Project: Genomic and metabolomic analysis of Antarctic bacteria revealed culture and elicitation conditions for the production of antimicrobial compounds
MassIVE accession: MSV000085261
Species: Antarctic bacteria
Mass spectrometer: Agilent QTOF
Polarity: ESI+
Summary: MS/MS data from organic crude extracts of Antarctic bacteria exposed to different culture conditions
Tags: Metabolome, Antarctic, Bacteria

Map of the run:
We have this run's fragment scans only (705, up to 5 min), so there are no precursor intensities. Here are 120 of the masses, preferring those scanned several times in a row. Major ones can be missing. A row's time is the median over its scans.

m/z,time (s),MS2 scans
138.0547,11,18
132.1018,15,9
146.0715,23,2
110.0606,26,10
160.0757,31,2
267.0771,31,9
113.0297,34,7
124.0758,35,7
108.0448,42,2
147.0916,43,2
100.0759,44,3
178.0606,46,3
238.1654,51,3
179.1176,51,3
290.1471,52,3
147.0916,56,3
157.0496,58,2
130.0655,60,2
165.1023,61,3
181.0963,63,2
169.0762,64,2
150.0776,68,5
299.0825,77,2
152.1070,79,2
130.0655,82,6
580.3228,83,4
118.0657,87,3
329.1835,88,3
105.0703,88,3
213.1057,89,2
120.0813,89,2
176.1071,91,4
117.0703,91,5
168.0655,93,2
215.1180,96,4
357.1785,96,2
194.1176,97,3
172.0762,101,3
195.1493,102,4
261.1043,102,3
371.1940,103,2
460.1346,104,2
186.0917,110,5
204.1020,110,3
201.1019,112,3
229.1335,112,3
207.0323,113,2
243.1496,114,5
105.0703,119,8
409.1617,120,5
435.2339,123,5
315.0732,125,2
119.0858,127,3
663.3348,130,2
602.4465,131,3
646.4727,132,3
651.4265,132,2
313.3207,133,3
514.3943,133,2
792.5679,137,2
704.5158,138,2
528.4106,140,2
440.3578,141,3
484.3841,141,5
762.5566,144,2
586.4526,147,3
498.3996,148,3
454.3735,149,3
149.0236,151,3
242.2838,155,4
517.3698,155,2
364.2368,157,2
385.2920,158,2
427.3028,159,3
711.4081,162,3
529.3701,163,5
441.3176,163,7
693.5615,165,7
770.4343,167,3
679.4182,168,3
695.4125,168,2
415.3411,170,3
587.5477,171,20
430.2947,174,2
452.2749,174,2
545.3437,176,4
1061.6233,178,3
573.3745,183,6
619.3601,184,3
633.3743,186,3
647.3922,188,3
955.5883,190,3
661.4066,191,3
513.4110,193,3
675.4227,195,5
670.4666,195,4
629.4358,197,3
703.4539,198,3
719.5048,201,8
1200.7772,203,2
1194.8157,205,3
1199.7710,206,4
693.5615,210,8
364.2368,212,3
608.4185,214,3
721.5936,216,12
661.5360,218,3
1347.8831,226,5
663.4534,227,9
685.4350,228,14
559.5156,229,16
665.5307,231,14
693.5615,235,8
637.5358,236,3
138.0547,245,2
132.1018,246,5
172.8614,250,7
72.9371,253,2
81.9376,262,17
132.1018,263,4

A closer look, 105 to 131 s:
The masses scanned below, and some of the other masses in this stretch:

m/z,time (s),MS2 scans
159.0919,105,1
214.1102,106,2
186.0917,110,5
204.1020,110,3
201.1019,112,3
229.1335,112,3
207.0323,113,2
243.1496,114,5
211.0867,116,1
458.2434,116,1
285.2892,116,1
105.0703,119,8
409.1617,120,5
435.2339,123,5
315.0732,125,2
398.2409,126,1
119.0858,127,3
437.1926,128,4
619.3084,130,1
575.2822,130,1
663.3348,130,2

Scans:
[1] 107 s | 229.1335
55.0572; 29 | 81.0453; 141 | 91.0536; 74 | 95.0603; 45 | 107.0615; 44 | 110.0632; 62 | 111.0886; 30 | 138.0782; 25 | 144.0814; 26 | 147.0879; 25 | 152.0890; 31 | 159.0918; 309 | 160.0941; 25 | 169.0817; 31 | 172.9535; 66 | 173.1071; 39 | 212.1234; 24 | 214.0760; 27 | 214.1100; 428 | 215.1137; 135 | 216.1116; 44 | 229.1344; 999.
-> Tentative composition C14H17N2O+.

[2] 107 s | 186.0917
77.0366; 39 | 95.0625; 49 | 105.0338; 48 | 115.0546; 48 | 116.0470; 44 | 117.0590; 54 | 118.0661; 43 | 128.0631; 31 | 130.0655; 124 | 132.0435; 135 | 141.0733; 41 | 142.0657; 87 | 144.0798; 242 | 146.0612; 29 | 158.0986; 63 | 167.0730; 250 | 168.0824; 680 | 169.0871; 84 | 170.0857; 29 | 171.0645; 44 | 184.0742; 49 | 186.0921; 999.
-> Losses from the precursor: H2O to 168.0824. Fragment formulas: 144.0798 C10H10N+, 142.0657 C10H8N+, 132.0435 C8H6NO+, 130.0655 C9H8N+. C12H12NO+; most likely C12H11NO as [M+H]+. No structure assigned.

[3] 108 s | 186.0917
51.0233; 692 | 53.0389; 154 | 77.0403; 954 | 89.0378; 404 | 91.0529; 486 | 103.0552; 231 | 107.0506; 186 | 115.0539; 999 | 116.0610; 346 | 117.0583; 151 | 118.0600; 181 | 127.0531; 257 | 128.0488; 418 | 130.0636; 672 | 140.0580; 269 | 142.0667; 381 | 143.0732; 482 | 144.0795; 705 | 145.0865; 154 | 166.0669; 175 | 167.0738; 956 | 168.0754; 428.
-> C12H12NO+; most likely C12H11NO as [M+H]+. No structure assigned. A better scan would help confirm this.

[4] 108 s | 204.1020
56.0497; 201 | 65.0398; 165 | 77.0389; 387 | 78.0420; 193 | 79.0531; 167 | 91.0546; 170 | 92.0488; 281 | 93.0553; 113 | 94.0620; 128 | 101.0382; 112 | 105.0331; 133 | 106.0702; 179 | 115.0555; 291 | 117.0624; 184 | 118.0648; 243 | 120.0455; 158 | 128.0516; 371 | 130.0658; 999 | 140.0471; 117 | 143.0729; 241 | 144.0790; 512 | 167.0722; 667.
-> Assigned product ions: 144.0790 C10H10N+, 130.0658 C9H8N+. C12H14NO2+; most likely C12H13NO2 as [M+H]+. No structure assigned.
Ranked candidates for C12H13NO2 [M+H]+:
- 3,4,5,6-tetrahydro-1H-1-benzazonine-2,7-dione, O=C1CCCCC(=O)c2ccccc2N1 (0.24)
- Indole-3-butyric acid, O=C(O)CCCc1c[nH]c2ccccc12 (0.15)
- 2,3,4,4a-tetrahydro-1H-pyrido[1,2-a][3,1]benzoxazin-6-one, O=C1OC2CCCCN2c2ccccc21 (0.04)
- spiro[1H-3,1-benzoxazine-4,1'-cyclopentane]-2-one, O=C1Nc2ccccc2C2(CCCC2)O1 (0.03)
- not listed (0.54)

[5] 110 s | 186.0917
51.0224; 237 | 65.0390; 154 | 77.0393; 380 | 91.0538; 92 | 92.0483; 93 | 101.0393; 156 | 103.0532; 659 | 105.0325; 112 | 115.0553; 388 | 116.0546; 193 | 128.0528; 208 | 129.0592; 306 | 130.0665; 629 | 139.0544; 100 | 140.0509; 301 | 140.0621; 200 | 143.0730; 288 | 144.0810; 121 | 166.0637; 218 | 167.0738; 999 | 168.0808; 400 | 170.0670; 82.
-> Elutes with scan 4, and the two masses fit one molecule, C12H13NO2, as [M+H]+ there and [M+H-H2O]+ here. That would make the ion C12H12NO+.

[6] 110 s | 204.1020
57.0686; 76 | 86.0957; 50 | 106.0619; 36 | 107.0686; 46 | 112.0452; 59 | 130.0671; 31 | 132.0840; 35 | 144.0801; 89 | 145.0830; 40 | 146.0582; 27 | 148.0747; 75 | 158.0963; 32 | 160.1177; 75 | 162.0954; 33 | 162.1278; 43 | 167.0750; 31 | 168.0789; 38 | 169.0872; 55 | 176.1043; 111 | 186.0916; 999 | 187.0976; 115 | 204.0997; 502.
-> Losses from the precursor: H2O to 186.0916. Peaks explained: 186.0916 C12H12NO+, 148.0747 C9H10NO+, 144.0801 C10H10N+, 57.0686 C4H9+. C12H14NO2+; most likely C12H13NO2 as [M+H]+. No structure assigned.
Ranked candidates for C12H13NO2 [M+H]+:
- Indole-3-butyric acid, O=C(O)CCCc1c[nH]c2ccccc12 (0.26)
- 5-acetyl-2-methyl-2,3-dihydro-1H-quinolin-4-one, CC(=O)c1cccc2c1C(=O)CC(C)N2 (0.03)
- not listed (0.71)

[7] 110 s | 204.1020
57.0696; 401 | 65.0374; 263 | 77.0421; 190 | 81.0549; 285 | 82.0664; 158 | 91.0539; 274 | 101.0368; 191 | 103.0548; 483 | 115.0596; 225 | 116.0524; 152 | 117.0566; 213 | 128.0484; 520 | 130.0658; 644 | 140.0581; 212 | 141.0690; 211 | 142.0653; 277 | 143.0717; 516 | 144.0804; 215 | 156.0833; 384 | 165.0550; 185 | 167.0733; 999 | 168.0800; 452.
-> Losses from the precursor: 2 H2O to 168.0800, C2H4O2 to 144.0804. C12H14NO2+; most likely C12H13NO2 as [M+H]+. No structure assigned.

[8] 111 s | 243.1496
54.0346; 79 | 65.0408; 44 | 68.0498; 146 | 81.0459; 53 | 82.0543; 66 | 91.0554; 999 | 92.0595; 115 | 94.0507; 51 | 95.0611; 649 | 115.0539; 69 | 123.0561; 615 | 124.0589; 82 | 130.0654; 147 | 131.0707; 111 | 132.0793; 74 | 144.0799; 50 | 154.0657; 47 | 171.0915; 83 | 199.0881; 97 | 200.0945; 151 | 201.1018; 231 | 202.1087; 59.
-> Losses from the precursor: C3H6 to 201.1018. Fragment formulas: 123.0561 C6H7N2O+, 95.0611 C5H7N2+, 91.0554 C7H7+. C15H19N2O+; most likely C15H18N2O as [M+H]+. No structure assigned.
Ranked candidates for C15H18N2O [M+H]+:
- 6-benzyl-3-(2-methylpropyl)-1H-pyrazin-2-one, CC(C)Cc1ncc(Cc2ccccc2)[nH]c1=O (in silico) (0.14)
- Phileucin, CCC(C)c1ncc(Cc2ccccc2)[nH]c1=O (0.03)
- not listed (0.83)

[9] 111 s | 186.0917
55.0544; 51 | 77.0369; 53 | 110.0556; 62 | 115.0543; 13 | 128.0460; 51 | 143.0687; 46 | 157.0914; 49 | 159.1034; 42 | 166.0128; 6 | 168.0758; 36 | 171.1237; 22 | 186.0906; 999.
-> Appears at about the same time as scan 4, and together they fit one molecule, C12H13NO2, as [M+H]+ there and [M+H-H2O]+ here. So this ion is probably C12H12NO+.

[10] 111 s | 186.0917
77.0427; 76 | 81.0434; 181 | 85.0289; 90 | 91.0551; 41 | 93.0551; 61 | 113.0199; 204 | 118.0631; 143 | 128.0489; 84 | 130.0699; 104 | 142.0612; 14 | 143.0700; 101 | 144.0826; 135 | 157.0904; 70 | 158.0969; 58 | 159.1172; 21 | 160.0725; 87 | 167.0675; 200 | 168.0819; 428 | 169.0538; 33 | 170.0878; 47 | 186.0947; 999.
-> Comes out with scan 4, and the two masses fit one molecule, C12H13NO2, as [M+H]+ there and [M+H-H2O]+ here. Without that clue: Losses from the precursor: H2O to 168.0819, CO to 158.0969, C2H2O to 144.0826. No confident formula. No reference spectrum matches.

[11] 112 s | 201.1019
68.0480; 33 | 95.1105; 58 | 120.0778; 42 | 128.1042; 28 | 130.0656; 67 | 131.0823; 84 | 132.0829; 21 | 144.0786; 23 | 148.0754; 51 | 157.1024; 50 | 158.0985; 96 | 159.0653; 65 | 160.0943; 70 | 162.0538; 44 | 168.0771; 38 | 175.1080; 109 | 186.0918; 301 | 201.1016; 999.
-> Tentative composition C12H13N2O+. A better scan would help confirm this.

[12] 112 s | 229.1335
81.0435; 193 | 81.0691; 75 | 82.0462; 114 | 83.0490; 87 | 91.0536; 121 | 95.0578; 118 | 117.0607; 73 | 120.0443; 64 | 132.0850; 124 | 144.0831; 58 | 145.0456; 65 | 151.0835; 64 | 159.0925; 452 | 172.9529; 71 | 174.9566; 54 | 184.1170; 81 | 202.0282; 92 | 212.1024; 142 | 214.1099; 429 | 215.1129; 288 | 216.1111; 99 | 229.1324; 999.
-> The ion is C14H17N2O+. A better scan would help confirm this.

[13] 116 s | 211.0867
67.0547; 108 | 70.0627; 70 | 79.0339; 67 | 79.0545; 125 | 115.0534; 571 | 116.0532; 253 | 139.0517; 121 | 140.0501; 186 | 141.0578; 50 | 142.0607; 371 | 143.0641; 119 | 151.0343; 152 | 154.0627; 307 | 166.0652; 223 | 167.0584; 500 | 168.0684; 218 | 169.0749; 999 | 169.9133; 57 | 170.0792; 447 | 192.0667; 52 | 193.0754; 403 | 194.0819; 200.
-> Losses from the precursor: H2O to 193.0754, C2H2O to 169.0749, CH3NO to 166.0652. Assigned product ions: 169.0749 C11H9N2+, 167.0584 C11H7N2+, 115.0534 C9H7+. Tentatively 1-acetyl beta carboline, CC(=O)c1nccc2c1[nH]c1ccccc12 or a related isomer (C13H10N2O, [M+H]+).
Ranked candidates for C13H10N2O [M+H]+:
- 1-acetyl beta carboline, CC(=O)c1nccc2c1[nH]c1ccccc12 (0.46)
- 1-(1H-perimidin-2-yl)ethanone, CC(=O)C1=Nc2cccc3cccc(c23)N1 (0.06)
- 1-(9H-pyrido[3,4-b]indol-4-yl)ethanone, CC(=O)c1cncc2[nH]c3ccccc3c12 (0.03)
- not listed (0.45)

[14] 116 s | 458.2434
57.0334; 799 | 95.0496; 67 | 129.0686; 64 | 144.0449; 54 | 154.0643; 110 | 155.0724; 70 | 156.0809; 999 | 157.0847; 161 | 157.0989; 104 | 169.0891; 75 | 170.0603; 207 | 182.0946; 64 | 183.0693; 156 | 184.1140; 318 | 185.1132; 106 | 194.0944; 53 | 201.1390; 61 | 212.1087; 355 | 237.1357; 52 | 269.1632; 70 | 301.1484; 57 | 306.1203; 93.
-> By mass alone: 156.0809 C11H10N+, 57.0334 C3H5O+. No confident formula. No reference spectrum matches.

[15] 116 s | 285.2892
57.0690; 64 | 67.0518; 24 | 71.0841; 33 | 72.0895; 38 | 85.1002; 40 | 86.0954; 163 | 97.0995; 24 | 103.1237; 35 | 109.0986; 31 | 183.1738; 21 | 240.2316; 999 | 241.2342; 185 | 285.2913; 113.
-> Losses from the precursor: C2H7N to 240.2316. Peaks explained: 240.2316 C15H30NO+, 86.0954 C5H12N+, 85.1002 C6H13+, 57.0690 C4H9+. [M+H]+ of C17H36N2O; probably N-[3-(Dimethylamino)propyl]dodecanamide, CCCCCCCCCCCC(=O)NCCCN(C)C or a near isomer. Likely class: Fatty Acyls.

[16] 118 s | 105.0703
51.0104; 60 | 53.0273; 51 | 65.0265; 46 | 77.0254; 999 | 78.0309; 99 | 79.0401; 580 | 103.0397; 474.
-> Tentative composition C8H9+. A better scan would help confirm this.

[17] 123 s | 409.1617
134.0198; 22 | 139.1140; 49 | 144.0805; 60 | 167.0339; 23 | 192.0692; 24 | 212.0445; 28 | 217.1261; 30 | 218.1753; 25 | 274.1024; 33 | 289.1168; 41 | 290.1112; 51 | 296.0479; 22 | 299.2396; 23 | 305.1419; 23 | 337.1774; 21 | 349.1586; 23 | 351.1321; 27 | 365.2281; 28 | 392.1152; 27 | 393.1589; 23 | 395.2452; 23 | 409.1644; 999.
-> Tentative composition C22H26NaO6+. A better scan would help confirm this.

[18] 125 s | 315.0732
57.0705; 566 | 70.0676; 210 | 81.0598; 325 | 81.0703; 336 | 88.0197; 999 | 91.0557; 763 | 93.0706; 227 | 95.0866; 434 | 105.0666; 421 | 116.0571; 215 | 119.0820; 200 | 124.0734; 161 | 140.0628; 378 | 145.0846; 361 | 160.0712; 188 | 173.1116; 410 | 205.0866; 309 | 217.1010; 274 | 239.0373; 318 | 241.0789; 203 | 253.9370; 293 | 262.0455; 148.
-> By mass alone: 95.0866 C7H11+, 93.0706 C7H9+, 81.0703 C6H9+, 57.0705 C4H9+. No confident formula. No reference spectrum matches.

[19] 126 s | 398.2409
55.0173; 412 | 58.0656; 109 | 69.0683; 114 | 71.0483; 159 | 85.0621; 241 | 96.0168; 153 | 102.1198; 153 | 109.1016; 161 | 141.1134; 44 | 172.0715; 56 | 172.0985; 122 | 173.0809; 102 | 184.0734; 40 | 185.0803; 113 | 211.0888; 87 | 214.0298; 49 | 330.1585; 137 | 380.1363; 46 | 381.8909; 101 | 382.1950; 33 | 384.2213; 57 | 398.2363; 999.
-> [M+Na]+ of C21H33N3O3; best candidate, uncertain: CC(C)(C)C(=O)Nc1cc(NC(=O)C(C)(C)C)cc(NC(=O)C(C)(C)C)c1. This ion alone may not settle the call.

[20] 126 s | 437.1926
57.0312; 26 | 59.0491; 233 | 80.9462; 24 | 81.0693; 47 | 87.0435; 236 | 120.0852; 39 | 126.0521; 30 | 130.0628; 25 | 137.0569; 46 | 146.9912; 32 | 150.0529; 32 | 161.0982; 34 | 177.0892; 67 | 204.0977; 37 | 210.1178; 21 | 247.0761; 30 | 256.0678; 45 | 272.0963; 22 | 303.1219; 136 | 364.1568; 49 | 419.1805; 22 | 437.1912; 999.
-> Tentative composition C24H30NaO6+. This ion alone may not settle the call.

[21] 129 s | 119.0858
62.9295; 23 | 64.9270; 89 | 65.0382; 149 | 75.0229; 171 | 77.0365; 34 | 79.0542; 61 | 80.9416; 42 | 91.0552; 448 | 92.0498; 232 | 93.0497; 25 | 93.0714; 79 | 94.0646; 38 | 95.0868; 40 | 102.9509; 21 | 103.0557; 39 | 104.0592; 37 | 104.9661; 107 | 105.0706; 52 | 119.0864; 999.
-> Losses from the precursor: C2H4 to 91.0552. Tentative composition C9H11+.

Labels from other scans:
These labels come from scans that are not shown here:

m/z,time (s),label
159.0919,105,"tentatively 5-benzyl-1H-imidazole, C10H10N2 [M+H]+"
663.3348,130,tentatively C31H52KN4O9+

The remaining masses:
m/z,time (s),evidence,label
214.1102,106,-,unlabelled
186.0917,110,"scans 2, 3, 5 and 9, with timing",probably [M+H-H2O]+ of the molecule that gives 204.1020 (C12H13NO2)
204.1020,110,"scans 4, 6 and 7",probably C12H13NO2 [M+H]+
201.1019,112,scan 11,tentatively C12H13N2O+
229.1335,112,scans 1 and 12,tentatively C14H17N2O+
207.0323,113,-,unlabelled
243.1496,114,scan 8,probably C15H18N2O [M+H]+
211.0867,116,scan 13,"tentatively 1-acetyl beta carboline or an isomer, C13H10N2O [M+H]+"
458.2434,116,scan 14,unlabelled
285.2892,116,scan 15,"likely N-[3-(Dimethylamino)propyl]dodecanamide or an isomer, C17H36N2O [M+H]+, usually a lab contaminant"
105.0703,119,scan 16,tentatively C8H9+
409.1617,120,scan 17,tentatively C22H26NaO6+
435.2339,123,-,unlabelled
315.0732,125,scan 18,unlabelled
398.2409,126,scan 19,"tentatively CC(C)(C)C(=O)Nc1cc(NC(=O)C(C)(C)C)cc(NC(=O)C(C)(C)C)c1, C21H33N3O3 [M+Na]+, usually a lab contaminant"
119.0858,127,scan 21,tentatively C9H11+
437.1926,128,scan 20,tentatively C24H30NaO6+
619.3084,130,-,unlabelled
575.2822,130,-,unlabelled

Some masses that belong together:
- At 110 s, 2 masses probably come from one molecule, C12H13NO2: 204.1020 [M+H]+ and 186.0917 [M+H-H2O]+.